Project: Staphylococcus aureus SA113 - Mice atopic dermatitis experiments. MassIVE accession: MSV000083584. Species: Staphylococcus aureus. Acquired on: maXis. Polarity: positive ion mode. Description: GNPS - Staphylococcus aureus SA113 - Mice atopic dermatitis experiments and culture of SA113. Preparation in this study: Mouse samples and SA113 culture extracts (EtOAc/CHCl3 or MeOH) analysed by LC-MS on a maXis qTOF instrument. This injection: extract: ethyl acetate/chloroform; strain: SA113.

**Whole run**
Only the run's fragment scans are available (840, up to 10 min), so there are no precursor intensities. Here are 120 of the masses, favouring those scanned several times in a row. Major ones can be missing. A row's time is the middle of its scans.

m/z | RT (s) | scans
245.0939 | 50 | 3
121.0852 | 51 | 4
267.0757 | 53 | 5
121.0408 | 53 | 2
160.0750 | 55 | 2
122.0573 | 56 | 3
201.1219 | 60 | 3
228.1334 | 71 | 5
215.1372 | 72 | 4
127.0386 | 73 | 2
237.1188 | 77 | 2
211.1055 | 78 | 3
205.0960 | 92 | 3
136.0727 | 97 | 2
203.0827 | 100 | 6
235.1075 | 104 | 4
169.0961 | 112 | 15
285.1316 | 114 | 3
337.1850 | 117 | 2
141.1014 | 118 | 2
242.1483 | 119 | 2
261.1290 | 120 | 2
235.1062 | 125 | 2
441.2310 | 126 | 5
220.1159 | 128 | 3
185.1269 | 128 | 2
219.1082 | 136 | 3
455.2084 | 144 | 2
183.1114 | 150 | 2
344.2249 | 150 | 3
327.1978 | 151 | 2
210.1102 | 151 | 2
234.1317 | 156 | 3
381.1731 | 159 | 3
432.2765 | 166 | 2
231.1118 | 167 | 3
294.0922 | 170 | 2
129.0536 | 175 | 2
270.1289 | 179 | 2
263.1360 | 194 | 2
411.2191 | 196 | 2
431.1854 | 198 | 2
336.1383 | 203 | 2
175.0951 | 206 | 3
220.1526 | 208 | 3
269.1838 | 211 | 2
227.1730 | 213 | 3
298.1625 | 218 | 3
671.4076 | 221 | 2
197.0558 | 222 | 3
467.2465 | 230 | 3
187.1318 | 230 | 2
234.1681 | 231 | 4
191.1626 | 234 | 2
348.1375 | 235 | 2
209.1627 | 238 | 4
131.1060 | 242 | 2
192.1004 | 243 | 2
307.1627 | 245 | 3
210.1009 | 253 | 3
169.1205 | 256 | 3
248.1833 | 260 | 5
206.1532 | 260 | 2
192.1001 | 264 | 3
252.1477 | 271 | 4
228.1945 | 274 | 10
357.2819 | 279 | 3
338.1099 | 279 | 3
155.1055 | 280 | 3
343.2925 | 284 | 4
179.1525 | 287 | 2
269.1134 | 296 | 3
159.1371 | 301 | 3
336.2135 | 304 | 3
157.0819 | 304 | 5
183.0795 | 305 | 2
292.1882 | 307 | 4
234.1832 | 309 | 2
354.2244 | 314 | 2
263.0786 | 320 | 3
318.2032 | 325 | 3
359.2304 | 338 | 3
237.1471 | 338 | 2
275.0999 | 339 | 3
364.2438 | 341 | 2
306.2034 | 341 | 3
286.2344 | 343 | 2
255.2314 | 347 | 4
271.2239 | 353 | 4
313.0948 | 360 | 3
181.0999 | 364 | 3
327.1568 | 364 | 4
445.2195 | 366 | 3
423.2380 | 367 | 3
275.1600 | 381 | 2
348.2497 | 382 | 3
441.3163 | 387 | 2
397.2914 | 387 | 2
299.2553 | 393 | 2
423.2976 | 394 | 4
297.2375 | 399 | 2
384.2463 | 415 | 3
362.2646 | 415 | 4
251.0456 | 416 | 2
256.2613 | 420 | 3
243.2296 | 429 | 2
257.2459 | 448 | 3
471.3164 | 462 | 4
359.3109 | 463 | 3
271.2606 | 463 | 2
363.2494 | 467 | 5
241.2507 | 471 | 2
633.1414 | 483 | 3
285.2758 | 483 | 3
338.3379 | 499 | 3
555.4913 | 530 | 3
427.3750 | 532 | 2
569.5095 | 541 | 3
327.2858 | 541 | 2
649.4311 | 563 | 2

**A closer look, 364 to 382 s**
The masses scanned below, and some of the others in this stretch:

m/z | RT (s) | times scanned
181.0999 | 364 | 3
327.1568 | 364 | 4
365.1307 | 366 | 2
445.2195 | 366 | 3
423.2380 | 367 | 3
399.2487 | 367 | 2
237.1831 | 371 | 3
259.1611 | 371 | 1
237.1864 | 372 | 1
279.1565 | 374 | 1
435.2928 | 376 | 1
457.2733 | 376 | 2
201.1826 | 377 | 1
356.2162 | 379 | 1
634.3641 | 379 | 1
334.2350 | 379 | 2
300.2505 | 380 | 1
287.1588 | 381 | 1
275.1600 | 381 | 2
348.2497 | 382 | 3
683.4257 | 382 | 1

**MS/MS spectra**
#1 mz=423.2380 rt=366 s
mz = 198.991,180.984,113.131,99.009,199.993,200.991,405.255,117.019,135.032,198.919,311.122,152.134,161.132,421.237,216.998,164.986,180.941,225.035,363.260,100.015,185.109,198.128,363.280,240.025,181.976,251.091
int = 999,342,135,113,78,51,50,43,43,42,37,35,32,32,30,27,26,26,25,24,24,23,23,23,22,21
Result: Tentatively Docusate, CCCCC(CC)COC(=O)CC(C(=O)OCC(CC)CCCC)S(=O)(=O)O (C20H38O7S, [M+H]+). Class: Fatty Acyls. Another ion of the same compound would help confirm this.
Peaks:
- 99.009 C4H3O3+
- 117.019 C4H5O4+
- 198.991 C4H7O7S+

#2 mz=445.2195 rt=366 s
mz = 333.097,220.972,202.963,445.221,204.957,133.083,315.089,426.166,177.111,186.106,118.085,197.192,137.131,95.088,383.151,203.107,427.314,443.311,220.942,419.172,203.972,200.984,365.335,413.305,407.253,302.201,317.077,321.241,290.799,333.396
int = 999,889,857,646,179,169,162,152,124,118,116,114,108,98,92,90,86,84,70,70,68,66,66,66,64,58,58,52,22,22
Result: Appears at about the same time as scan 1, and together they fit one molecule, C20H38O7S, as [M+H]+ there and [M+Na]+ here. Tentatively Docusate, CCCCC(CC)COC(=O)CC(C(=O)OCC(CC)CCCC)S(=O)(=O)O (C20H38O7S, [M+Na]+). Class: Fatty Acyls.
Peaks:
- 177.111 C8H17O4+
- 197.192 C13H25O+
- 200.984 C5H6NaO5S+
- 202.963 C4H4NaO6S+
- 203.107 C13H15O2+
- 220.972 C4H6NaO7S+
- 315.089 C12H20NaO6S+
- 321.241 C18H34NaO3+
- 333.097 C12H22NaO7S+
- 445.221 C20H38NaO7S+ (precursor)
Possible structures for C20H38O7S [M+Na]+ (probability):
- 0.60 Docusate, CCCCC(CC)COC(=O)CC(C(=O)OCC(CC)CCCC)S(=O)(=O)O
- 0.05 1,4-dioctoxy-1,4-dioxobutane-2-sulfonic acid, CCCCCCCCOC(=O)CC(C(=O)OCCCCCCCC)S(=O)(=O)O
- 0.04 1,4-di(octan-2-yloxy)-1,4-dioxobutane-2-sulfonic acid, CCCCCCC(C)OC(=O)CC(C(=O)OC(C)CCCCCC)S(=O)(=O)O
- 0.31 other

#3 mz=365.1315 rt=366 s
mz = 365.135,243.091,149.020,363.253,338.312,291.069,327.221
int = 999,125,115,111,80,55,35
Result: Ion formula probably C20H22NaO5+. Another ion of the same compound would help confirm this.

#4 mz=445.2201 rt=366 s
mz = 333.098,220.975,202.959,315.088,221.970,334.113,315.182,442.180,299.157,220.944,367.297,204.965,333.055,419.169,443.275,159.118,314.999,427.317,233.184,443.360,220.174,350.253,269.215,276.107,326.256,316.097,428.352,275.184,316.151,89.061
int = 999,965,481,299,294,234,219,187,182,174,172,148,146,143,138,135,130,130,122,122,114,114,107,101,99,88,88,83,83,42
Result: Comes out with scan 1, and the two masses fit one molecule, C20H38O7S, as [M+H]+ there and [M+Na]+ here. Tentatively Docusate, CCCCC(CC)COC(=O)CC(C(=O)OCC(CC)CCCC)S(=O)(=O)O (C20H38O7S, [M+Na]+).

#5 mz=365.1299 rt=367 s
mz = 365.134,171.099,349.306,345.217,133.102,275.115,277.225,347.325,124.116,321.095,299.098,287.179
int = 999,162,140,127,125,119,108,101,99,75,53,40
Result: Ion formula probably C20H22NaO5+. Another ion of the same compound would help confirm this.

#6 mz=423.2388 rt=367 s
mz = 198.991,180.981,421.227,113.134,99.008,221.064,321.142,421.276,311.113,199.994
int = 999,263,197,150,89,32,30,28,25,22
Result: Tentatively Docusate, CCCCC(CC)COC(=O)CC(C(=O)OCC(CC)CCCC)S(=O)(=O)O (C20H38O7S, [M+H]+). Class: Fatty Acyls.
Peaks:
- 99.008 C4H3O3+
- 113.134 C8H17+
- 180.981 C4H5O6S+
- 198.991 C4H7O7S+
Possible structures for C20H38O7S [M+H]+ (probability):
- 0.62 Docusate, CCCCC(CC)COC(=O)CC(C(=O)OCC(CC)CCCC)S(=O)(=O)O
- 0.04 CC(COC(=O)CC(C(=O)OCC(C)CC(C)(C)C)S(=O)(=O)O)CC(C)(C)C
- 0.04 CC(C)CCCC(C)OC(=O)CC(C(=O)OC(C)CCCC(C)C)S(=O)(=O)O
- 0.03 1,4-dioctoxy-1,4-dioxobutane-2-sulfonic acid, CCCCCCCCOC(=O)CC(C(=O)OCCCCCCCC)S(=O)(=O)O
- 0.03 1,4-di(octan-3-yloxy)-1,4-dioxobutane-2-sulfonic acid, CCCCCC(CC)OC(=O)CC(C(=O)OC(CC)CCCCC)S(=O)(=O)O
- 0.24 other

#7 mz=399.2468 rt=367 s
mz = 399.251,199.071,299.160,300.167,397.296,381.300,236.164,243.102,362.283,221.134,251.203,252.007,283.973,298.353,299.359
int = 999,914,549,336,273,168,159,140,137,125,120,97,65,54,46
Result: The ion is C18H40O7P+.

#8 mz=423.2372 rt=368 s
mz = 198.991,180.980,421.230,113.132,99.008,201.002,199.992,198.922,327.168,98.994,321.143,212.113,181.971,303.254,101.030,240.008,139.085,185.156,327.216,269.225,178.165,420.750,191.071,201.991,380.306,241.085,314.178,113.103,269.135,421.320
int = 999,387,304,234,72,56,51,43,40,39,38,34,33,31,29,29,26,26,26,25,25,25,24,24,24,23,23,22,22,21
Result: Tentatively Docusate, CCCCC(CC)COC(=O)CC(C(=O)OCC(CC)CCCC)S(=O)(=O)O (C20H38O7S, [M+H]+). Class: Fatty Acyls.
Peaks:
- 99.008 C4H3O3+
- 113.132 C8H17+
- 180.980 C4H5O6S+
- 198.991 C4H7O7S+
Possible structures for C20H38O7S [M+H]+ (probability):
- 0.60 Docusate, CCCCC(CC)COC(=O)CC(C(=O)OCC(CC)CCCC)S(=O)(=O)O
- 0.04 CC(COC(=O)CC(C(=O)OCC(C)CC(C)(C)C)S(=O)(=O)O)CC(C)(C)C
- 0.04 CC(C)CCCC(C)OC(=O)CC(C(=O)OC(C)CCCC(C)C)S(=O)(=O)O
- 0.03 1,4-dioctoxy-1,4-dioxobutane-2-sulfonic acid, CCCCCCCCOC(=O)CC(C(=O)OCCCCCCCC)S(=O)(=O)O
- 0.03 1,4-di(octan-3-yloxy)-1,4-dioxobutane-2-sulfonic acid, CCCCCC(CC)OC(=O)CC(C(=O)OC(CC)CCCCC)S(=O)(=O)O
- 0.26 other

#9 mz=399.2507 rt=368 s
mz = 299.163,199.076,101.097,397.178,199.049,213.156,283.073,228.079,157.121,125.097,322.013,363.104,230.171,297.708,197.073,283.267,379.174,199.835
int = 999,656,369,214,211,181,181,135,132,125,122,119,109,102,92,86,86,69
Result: [M+H]+ of C18H39O7P; a weak lead is Tri(butoxyethyl)phosphate, CCCCOCCOP(=O)(OCCOCCCC)OCCOCCCC or something close to it.

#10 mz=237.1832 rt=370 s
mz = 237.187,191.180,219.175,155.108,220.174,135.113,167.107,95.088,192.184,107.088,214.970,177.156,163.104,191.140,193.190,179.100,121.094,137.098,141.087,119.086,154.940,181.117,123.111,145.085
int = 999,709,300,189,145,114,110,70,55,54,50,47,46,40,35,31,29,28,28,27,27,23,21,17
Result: Ion C15H25O2+, likely [M+H]+ of C15H24O2; structure open.
Peaks:
- 155.108 C9H15O2+ (loss of C6H10)
- 167.107 C10H15O2+ (loss of C5H10)
- 191.180 C14H23+ (loss of CH2O2)
- 219.175 C15H23O+ (loss of H2O)
- 237.187 C15H25O2+ (precursor)

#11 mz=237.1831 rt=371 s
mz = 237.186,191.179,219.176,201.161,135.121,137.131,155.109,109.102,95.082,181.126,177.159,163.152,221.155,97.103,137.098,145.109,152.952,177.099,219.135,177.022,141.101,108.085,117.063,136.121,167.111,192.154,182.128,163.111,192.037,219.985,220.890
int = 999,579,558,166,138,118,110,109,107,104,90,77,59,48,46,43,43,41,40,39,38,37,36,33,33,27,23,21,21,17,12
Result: Ion C15H25O2+, likely [M+H]+ of C15H24O2; structure open. Class: Prenol lipids.
Peaks:
- 97.103 C7H13+
- 109.102 C8H13+
- 137.098 C9H13O+
- 137.131 C10H17+
- 191.179 C14H23+ (loss of CH2O2)
- 219.176 C15H23O+ (loss of H2O)
- 221.155 C14H21O2+ (loss of CH4)
- 237.186 C15H25O2+ (precursor)

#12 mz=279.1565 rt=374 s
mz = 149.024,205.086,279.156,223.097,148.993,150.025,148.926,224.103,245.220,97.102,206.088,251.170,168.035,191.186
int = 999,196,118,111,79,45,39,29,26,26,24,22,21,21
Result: Ion C16H23O4+, likely [M+H]+ of C16H22O4; structure open. Class: Benzene and substituted derivatives.
Peaks:
- 149.024 C8H5O3+
- 205.086 C12H13O3+ (loss of C4H10O)
- 223.097 C12H15O4+ (loss of C4H8)
Possible structures for C16H22O4 [M+H]+ (probability):
- 0.11 Dibutyl phthalate, CCCCOC(=O)c1ccccc1C(=O)OCCCC
- 0.07 Butyl isobutyl phthalate, CCCCOC(=O)c1ccccc1C(=O)OCC(C)C
- 0.82 other

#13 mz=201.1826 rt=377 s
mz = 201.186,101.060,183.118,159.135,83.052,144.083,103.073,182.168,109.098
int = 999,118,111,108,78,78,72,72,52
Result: The ion is C12H25O2+. This scan alone may not settle the call.

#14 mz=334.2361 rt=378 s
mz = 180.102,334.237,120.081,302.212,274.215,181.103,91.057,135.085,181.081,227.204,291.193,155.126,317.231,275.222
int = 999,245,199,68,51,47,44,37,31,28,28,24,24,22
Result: Ion C20H32NO3+, likely [M+H]+ of C20H31NO3; structure open. Class: Carboxylic acids and derivatives.
Peaks:
- 120.081 C8H10N+
- 180.102 C10H14NO2+
- 274.215 C18H28NO+ (loss of C2H4O2)
- 302.212 C19H28NO2+ (loss of CH4O)
- 334.237 C20H32NO3+ (precursor)
Possible structures for C20H31NO3 [M+H]+ (probability):
- 0.19 CCCCCCCCCC(=O)NC(Cc1ccccc1)C(=O)OC (in silico)
- 0.81 other

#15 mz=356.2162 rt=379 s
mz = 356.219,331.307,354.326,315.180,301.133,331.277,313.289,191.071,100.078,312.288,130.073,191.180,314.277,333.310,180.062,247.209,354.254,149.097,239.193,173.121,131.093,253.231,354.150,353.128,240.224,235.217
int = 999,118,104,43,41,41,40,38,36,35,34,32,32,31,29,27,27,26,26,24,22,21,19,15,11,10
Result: Appears at about the same time as scan 14, and the two masses fit one molecule, C20H31NO3, as [M+H]+ there and [M+Na]+ here. So this ion is probably C20H31NNaO3+.

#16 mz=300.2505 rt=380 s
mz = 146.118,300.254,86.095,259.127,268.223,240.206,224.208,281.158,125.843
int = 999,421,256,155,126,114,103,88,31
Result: Ion formula probably C17H34NO3+.
Peaks:
- 146.118 C7H16NO2+
- 300.254 C17H34NO3+ (precursor)
Possible structures for C17H33NO3 [M+H]+ (probability):
- 0.13 methyl 2-(decanoylamino)-3-methylpentanoate, CCCCCCCCCC(=O)NC(C(=O)OC)C(C)CC
- 0.06 methyl 2-(decanoylamino)-4-methylpentanoate, CCCCCCCCCC(=O)NC(CC(C)C)C(=O)OC
- 0.05 3-(decanoylamino)-5-methylhexanoic acid, CCCCCCCCCC(=O)NC(CC(=O)O)CC(C)C
- 0.76 other

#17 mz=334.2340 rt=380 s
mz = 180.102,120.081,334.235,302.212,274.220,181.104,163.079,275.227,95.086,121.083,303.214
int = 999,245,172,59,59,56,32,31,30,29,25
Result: Ion C20H32NO3+, likely [M+H]+ of C20H31NO3; structure open. Class: Carboxylic acids and derivatives.
Peaks:
- 120.081 C8H10N+
- 180.102 C10H14NO2+
- 274.220 C18H28NO+ (loss of C2H4O2)
- 302.212 C19H28NO2+ (loss of CH4O)
- 334.235 C20H32NO3+ (precursor)
Possible structures for C20H31NO3 [M+H]+ (probability):
- 0.19 CCCCCCCCCC(=O)NC(Cc1ccccc1)C(=O)OC (in silico)
- 0.81 other

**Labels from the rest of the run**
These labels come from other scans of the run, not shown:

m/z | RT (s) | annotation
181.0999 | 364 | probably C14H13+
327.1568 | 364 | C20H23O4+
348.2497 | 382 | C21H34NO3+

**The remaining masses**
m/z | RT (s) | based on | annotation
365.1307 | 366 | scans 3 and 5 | tentatively C20H22NaO5+
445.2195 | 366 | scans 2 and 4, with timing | probably [M+Na]+ of the molecule that gives 423.2380 (tentatively Docusate), usually a lab contaminant
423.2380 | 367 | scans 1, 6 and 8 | tentatively Docusate, C20H38O7S [M+H]+, usually a lab contaminant
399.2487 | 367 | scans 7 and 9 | tentatively Tri(butoxyethyl)phosphate or an isomer, C18H39O7P [M+H]+, usually a lab contaminant
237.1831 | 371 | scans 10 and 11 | probably C15H24O2 [M+H]+
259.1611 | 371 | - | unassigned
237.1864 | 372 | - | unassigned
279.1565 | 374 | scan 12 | probably C16H22O4 [M+H]+
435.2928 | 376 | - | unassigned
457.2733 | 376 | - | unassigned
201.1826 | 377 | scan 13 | probably C12H25O2+
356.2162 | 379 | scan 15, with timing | probably [M+Na]+ of the molecule that gives 334.2350 (C20H31NO3)
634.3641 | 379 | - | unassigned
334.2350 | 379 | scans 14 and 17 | probably C20H31NO3 [M+H]+
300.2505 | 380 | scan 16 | tentatively C17H34NO3+
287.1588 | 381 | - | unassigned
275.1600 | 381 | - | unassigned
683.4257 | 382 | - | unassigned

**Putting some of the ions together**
- At 367 s, 2 masses probably come from one molecule, tentatively Docusate (C20H38O7S), usually a lab contaminant: 423.2380 [M+H]+ and 445.2195 [M+Na]+.
- At 379 s, 2 masses probably come from one molecule, C20H31NO3: 334.2350 [M+H]+ and 356.2162 [M+Na]+.